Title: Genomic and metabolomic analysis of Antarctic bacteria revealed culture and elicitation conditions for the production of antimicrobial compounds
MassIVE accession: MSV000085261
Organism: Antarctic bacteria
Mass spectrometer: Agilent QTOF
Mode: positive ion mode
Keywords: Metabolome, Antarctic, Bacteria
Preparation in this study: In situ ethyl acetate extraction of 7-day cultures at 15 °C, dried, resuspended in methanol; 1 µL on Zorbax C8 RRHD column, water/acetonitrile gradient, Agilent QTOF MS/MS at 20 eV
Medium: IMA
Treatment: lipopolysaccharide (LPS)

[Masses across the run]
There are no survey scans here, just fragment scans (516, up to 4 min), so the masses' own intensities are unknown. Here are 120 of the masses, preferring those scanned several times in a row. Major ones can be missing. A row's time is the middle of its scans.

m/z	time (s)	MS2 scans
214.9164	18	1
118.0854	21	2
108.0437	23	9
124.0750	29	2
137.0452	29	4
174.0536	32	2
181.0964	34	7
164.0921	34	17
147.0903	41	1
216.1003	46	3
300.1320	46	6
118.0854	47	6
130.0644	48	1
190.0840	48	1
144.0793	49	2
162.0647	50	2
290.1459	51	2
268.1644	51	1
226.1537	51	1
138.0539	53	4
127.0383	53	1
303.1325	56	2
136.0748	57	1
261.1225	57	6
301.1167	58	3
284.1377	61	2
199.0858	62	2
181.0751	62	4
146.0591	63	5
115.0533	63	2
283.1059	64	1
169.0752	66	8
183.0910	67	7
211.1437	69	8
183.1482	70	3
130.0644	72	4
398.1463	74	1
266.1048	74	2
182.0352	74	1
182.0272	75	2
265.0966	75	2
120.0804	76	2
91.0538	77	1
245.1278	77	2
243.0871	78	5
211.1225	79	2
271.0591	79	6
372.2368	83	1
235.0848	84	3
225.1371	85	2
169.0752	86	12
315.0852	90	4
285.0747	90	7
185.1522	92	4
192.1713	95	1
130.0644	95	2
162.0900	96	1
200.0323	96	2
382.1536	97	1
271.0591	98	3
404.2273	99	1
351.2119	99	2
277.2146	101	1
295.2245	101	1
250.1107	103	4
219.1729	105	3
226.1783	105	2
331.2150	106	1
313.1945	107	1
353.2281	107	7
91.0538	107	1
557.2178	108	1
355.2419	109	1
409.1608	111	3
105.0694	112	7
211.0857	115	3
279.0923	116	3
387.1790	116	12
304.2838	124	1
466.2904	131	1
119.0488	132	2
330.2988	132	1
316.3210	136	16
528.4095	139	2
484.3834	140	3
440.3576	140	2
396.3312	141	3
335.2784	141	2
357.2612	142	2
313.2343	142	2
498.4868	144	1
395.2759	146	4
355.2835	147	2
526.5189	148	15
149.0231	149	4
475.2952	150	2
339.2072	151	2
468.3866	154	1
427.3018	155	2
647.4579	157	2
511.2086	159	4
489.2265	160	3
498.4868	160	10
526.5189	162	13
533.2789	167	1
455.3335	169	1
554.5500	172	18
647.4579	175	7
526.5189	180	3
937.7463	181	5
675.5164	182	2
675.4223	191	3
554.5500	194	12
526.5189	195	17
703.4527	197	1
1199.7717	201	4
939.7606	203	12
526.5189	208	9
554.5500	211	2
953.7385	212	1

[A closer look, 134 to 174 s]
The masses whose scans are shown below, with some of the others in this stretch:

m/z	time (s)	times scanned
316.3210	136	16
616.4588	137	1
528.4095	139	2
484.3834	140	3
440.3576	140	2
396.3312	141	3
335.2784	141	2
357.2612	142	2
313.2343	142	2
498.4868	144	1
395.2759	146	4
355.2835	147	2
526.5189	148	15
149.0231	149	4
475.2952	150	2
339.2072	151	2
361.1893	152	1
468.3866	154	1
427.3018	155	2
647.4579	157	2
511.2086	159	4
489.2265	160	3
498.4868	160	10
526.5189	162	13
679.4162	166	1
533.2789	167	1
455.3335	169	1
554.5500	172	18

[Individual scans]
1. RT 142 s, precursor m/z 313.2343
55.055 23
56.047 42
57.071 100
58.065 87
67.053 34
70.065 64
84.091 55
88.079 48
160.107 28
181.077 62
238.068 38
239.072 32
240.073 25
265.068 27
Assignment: Low-mass fragments fit 70.065 C4H8N+, 58.065 C3H8N+, 57.071 C4H9+, 55.055 C4H7+. Often a marker: 70.065 (proline immonium); isomers are possible. Formula: undetermined. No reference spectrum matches.

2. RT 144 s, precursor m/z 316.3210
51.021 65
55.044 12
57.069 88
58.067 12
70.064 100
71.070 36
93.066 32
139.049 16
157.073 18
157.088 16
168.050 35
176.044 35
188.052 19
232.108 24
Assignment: Ion formula C19H42NO2+; adduct and structure open. This scan alone may not settle the call. Much of the strong signal is not assigned to this ion.

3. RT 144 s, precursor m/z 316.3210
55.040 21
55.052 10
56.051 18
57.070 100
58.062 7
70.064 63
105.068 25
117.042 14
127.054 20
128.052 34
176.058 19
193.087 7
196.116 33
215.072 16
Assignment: Ion formula C19H42NO2+; adduct and structure open. Much of the strong signal is not assigned to this ion.

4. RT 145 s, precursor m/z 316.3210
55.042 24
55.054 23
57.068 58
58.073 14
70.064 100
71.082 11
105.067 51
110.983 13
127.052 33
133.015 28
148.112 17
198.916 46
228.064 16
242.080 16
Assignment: Best ion formula, uncertain: C19H42NO2+. Much of the strong signal is not assigned to this ion.

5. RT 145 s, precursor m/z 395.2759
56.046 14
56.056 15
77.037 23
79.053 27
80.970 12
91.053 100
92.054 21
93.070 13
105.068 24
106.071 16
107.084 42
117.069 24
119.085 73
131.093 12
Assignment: C23H39O5+; most likely C23H38O5 as [M+H]+. No structure assigned. This scan alone may not settle the call. Confidence 0.71.
Peak assignments: m/z 119.085 C9H11+; m/z 117.069 C9H9+; m/z 107.084 C8H11+; m/z 105.068 C8H9+; m/z 93.070 C7H9+; m/z 91.053 C7H7+; m/z 79.053 C6H7+; m/z 77.037 C6H5+
Chance of each structure for C23H38O5 [M+H]+: Gemeprost, CCCCC(C)(C)C(O)C=CC1C(O)CC(=O)C1CCCCC=CC(=O)OC 0.18; not listed 0.82

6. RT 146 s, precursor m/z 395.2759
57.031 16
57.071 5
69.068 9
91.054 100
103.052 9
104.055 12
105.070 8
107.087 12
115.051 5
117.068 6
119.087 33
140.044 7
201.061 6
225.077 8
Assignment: Best ion formula, uncertain: C23H39O5+. This scan alone may not settle the call. Confidence 0.78.
Peak assignments: m/z 225.077 C11H13O5+ (C12H26 lost); m/z 117.068 C9H9+; m/z 105.070 C8H9+; m/z 91.054 C7H7+
Chance of each structure for C23H38O5 [M+H]+: Gemeprost, CCCCC(C)(C)C(O)C=CC1C(O)CC(=O)C1CCCCC=CC(=O)OC 0.26; not listed 0.74

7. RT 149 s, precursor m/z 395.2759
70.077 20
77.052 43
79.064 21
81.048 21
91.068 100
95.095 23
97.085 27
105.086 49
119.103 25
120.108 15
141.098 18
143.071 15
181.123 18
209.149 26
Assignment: Best ion formula, uncertain: C23H39O5+. This scan alone may not settle the call. Much of the strong signal is not assigned to this ion.

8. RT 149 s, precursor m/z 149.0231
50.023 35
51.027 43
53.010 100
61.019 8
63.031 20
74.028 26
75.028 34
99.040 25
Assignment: Best ion formula, uncertain: C8H5O3+. Much of the strong signal is not assigned to this ion.

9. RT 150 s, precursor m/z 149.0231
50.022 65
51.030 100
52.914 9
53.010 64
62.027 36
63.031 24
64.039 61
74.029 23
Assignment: Best ion formula, uncertain: C8H5O3+. Much of the strong signal is not assigned to this ion.

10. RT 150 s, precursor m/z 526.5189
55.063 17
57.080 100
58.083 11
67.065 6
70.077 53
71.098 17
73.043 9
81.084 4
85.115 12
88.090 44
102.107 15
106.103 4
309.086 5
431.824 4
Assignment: Ion formula C33H68NO3+; adduct and structure open. This scan alone may not settle the call. Much of the strong signal is not assigned to this ion.

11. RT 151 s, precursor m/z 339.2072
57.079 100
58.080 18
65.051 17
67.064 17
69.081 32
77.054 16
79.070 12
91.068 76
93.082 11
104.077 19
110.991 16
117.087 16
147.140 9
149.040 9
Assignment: Best ion formula, uncertain: C21H27N2O2+. This scan alone may not settle the call. Much of the strong signal is not assigned to this ion.

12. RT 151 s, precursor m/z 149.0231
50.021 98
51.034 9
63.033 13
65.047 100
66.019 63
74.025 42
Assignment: Best ion formula, uncertain: C8H5O3+. Much of the strong signal is not assigned to this ion.

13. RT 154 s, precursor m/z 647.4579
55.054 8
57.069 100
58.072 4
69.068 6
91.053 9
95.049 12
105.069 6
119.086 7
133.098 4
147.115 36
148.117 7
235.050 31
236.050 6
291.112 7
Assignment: Tentatively Irgafos 168, CC(C)(C)c1ccc(OP(Oc2ccc(C(C)(C)C)cc2C(C)(C)C)Oc2ccc(C(C)(C)C)cc2C(C)(C)C)c(C(C)(C)C)c1 (C42H63O3P, [M+H]+). Confidence 0.53.
Peak assignments: m/z 291.112 C16H20O3P+; m/z 235.050 C12H12O3P+; m/z 147.115 C11H15+; m/z 119.086 C9H11+; m/z 105.069 C8H9+; m/z 91.053 C7H7+; m/z 57.069 C4H9+; m/z 55.054 C4H7+
Chance of each structure for C42H63O3P [M+H]+: Irgafos 168, CC(C)(C)c1ccc(OP(Oc2ccc(C(C)(C)C)cc2C(C)(C)C)Oc2ccc(C(C)(C)C)cc2C(C)(C)C)c(C(C)(C)C)c1 0.53; not listed 0.47

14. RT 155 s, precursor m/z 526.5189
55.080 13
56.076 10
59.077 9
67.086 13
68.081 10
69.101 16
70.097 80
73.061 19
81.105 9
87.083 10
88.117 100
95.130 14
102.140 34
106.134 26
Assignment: Ion formula C33H68NO3+; adduct and structure open. This scan alone may not settle the call. Much of the strong signal is not assigned to this ion.

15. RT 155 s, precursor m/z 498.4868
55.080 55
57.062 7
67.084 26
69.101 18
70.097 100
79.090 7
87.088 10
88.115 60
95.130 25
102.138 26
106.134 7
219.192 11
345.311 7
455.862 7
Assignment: Ion formula C31H64NO3+; adduct and structure open. This scan alone may not settle the call. Much of the strong signal is not assigned to this ion.

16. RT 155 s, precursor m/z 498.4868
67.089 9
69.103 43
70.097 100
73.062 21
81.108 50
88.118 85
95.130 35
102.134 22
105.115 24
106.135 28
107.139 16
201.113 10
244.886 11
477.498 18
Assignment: Ion formula C31H64NO3+; adduct and structure open. This scan alone may not settle the call. Much of the strong signal is not assigned to this ion.

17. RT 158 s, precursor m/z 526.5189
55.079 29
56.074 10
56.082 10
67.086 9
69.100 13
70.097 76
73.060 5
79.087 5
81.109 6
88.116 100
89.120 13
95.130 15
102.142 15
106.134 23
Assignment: Ion formula C33H68NO3+; adduct and structure open. This scan alone may not settle the call. Much of the strong signal is not assigned to this ion.

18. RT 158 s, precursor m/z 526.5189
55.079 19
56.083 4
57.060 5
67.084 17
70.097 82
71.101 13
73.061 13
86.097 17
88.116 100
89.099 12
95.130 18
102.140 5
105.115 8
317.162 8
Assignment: Ion formula C33H68NO3+; adduct and structure open. This scan alone may not settle the call. Much of the strong signal is not assigned to this ion.

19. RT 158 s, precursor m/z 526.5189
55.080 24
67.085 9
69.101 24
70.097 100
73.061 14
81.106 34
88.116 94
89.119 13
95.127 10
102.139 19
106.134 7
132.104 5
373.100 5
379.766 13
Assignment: Ion formula C33H68NO3+; adduct and structure open. This scan alone may not settle the call. Much of the strong signal is not assigned to this ion.

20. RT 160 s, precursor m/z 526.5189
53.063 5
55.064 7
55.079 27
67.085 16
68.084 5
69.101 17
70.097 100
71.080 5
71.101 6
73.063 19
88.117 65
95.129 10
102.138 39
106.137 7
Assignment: Ion formula C33H68NO3+; adduct and structure open. This scan alone may not settle the call. Much of the strong signal is not assigned to this ion.

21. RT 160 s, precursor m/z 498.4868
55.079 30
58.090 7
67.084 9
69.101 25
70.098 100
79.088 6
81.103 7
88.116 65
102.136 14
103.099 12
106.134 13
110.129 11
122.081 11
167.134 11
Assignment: Best ion formula, uncertain: C31H64NO3+. This scan alone may not settle the call. Much of the strong signal is not assigned to this ion.

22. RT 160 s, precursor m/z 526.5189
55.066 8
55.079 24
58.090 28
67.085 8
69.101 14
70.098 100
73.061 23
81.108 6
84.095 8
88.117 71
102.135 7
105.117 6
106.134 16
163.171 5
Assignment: Ion formula C33H68NO3+; adduct and structure open. This scan alone may not settle the call. Much of the strong signal is not assigned to this ion.

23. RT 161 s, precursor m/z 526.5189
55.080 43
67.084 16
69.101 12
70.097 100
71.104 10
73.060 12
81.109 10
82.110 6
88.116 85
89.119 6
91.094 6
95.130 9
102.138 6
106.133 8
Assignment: Ion formula C33H68NO3+; adduct and structure open. This scan alone may not settle the call. Much of the strong signal is not assigned to this ion.

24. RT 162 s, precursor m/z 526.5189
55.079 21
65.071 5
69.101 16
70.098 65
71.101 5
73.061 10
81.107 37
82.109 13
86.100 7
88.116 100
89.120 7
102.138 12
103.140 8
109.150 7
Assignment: Ion formula C33H68NO3+; adduct and structure open. This scan alone may not settle the call. Much of the strong signal is not assigned to this ion.

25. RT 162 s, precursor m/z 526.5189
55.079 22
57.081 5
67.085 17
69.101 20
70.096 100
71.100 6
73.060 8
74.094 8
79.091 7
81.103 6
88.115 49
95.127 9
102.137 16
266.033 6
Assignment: Ion formula C33H68NO3+; adduct and structure open. This scan alone may not settle the call. Much of the strong signal is not assigned to this ion.

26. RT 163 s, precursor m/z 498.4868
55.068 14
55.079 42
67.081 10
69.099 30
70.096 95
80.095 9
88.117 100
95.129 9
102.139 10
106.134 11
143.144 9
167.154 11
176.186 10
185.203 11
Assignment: Ion formula C31H64NO3+; adduct and structure open. This scan alone may not settle the call. Much of the strong signal is not assigned to this ion.

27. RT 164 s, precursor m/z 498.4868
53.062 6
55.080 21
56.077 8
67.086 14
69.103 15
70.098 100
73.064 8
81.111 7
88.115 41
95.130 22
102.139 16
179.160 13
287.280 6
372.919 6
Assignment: Ion formula C31H64NO3+; adduct and structure open. This scan alone may not settle the call. Much of the strong signal is not assigned to this ion.

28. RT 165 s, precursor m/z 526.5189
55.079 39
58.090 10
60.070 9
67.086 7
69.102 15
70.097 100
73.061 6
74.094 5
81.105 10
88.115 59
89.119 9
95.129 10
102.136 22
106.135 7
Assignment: Ion formula C33H68NO3+; adduct and structure open. This scan alone may not settle the call. Much of the strong signal is not assigned to this ion.

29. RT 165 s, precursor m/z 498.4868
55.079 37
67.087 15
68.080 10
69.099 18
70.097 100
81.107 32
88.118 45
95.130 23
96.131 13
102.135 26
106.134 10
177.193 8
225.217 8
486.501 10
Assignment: Ion formula C31H64NO3+; adduct and structure open. This scan alone may not settle the call. Much of the strong signal is not assigned to this ion.

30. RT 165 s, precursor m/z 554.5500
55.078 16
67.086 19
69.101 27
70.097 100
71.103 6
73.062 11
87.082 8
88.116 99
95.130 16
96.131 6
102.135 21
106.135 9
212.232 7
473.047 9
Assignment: Best ion formula, uncertain: C35H72NO3+. This scan alone may not settle the call. Much of the strong signal is not assigned to this ion.

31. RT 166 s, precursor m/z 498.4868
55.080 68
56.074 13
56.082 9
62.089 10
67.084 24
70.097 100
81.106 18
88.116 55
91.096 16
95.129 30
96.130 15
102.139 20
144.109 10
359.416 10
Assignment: Best ion formula, uncertain: C31H64NO3+. This scan alone may not settle the call. Much of the strong signal is not assigned to this ion.

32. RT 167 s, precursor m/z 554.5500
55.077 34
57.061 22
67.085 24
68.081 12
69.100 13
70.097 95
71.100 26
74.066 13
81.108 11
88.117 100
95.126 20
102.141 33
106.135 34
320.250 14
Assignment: Best ion formula, uncertain: C35H72NO3+. This scan alone may not settle the call. Much of the strong signal is not assigned to this ion.

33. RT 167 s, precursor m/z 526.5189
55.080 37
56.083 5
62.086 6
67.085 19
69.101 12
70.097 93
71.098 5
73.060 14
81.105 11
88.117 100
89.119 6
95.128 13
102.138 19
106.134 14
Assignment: Ion formula C33H68NO3+; adduct and structure open. This scan alone may not settle the call. Much of the strong signal is not assigned to this ion.

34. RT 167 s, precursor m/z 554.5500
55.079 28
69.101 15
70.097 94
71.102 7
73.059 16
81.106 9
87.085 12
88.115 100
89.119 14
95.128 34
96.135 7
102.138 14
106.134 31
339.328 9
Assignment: Best ion formula, uncertain: C35H72NO3+. This scan alone may not settle the call. Much of the strong signal is not assigned to this ion.

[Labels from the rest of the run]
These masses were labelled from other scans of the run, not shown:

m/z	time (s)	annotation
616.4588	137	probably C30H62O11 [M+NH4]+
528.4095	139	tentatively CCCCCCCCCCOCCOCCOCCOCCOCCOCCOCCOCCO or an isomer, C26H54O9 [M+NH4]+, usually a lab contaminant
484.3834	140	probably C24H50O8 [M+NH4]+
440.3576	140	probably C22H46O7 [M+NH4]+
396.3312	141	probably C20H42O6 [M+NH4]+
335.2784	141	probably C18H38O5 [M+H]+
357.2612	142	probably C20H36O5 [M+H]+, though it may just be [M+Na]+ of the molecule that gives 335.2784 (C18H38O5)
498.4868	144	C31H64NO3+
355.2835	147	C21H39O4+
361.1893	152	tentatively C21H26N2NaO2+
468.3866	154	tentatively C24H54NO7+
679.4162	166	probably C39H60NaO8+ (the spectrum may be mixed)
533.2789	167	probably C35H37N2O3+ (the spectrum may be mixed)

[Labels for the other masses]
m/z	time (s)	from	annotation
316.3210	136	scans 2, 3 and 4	probably C19H42NO2+ (the spectrum may be mixed)
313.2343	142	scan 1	unknown
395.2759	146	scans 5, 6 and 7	probably C23H38O5 [M+H]+
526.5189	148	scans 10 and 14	probably C33H68NO3+ (the spectrum may be mixed)
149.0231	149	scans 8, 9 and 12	tentatively C8H5O3+ (the spectrum may be mixed)
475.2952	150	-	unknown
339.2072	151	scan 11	tentatively C21H27N2O2+ (the spectrum may be mixed)
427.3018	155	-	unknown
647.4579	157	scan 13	tentatively Irgafos 168, C42H63O3P [M+H]+, usually a lab contaminant
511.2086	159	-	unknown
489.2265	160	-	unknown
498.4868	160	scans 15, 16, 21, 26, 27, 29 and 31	probably C31H64NO3+ (the spectrum may be mixed)
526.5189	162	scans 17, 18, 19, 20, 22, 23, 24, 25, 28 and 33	probably C33H68NO3+ (the spectrum may be mixed)
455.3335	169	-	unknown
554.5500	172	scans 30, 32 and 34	tentatively C35H72NO3+ (the spectrum may be mixed)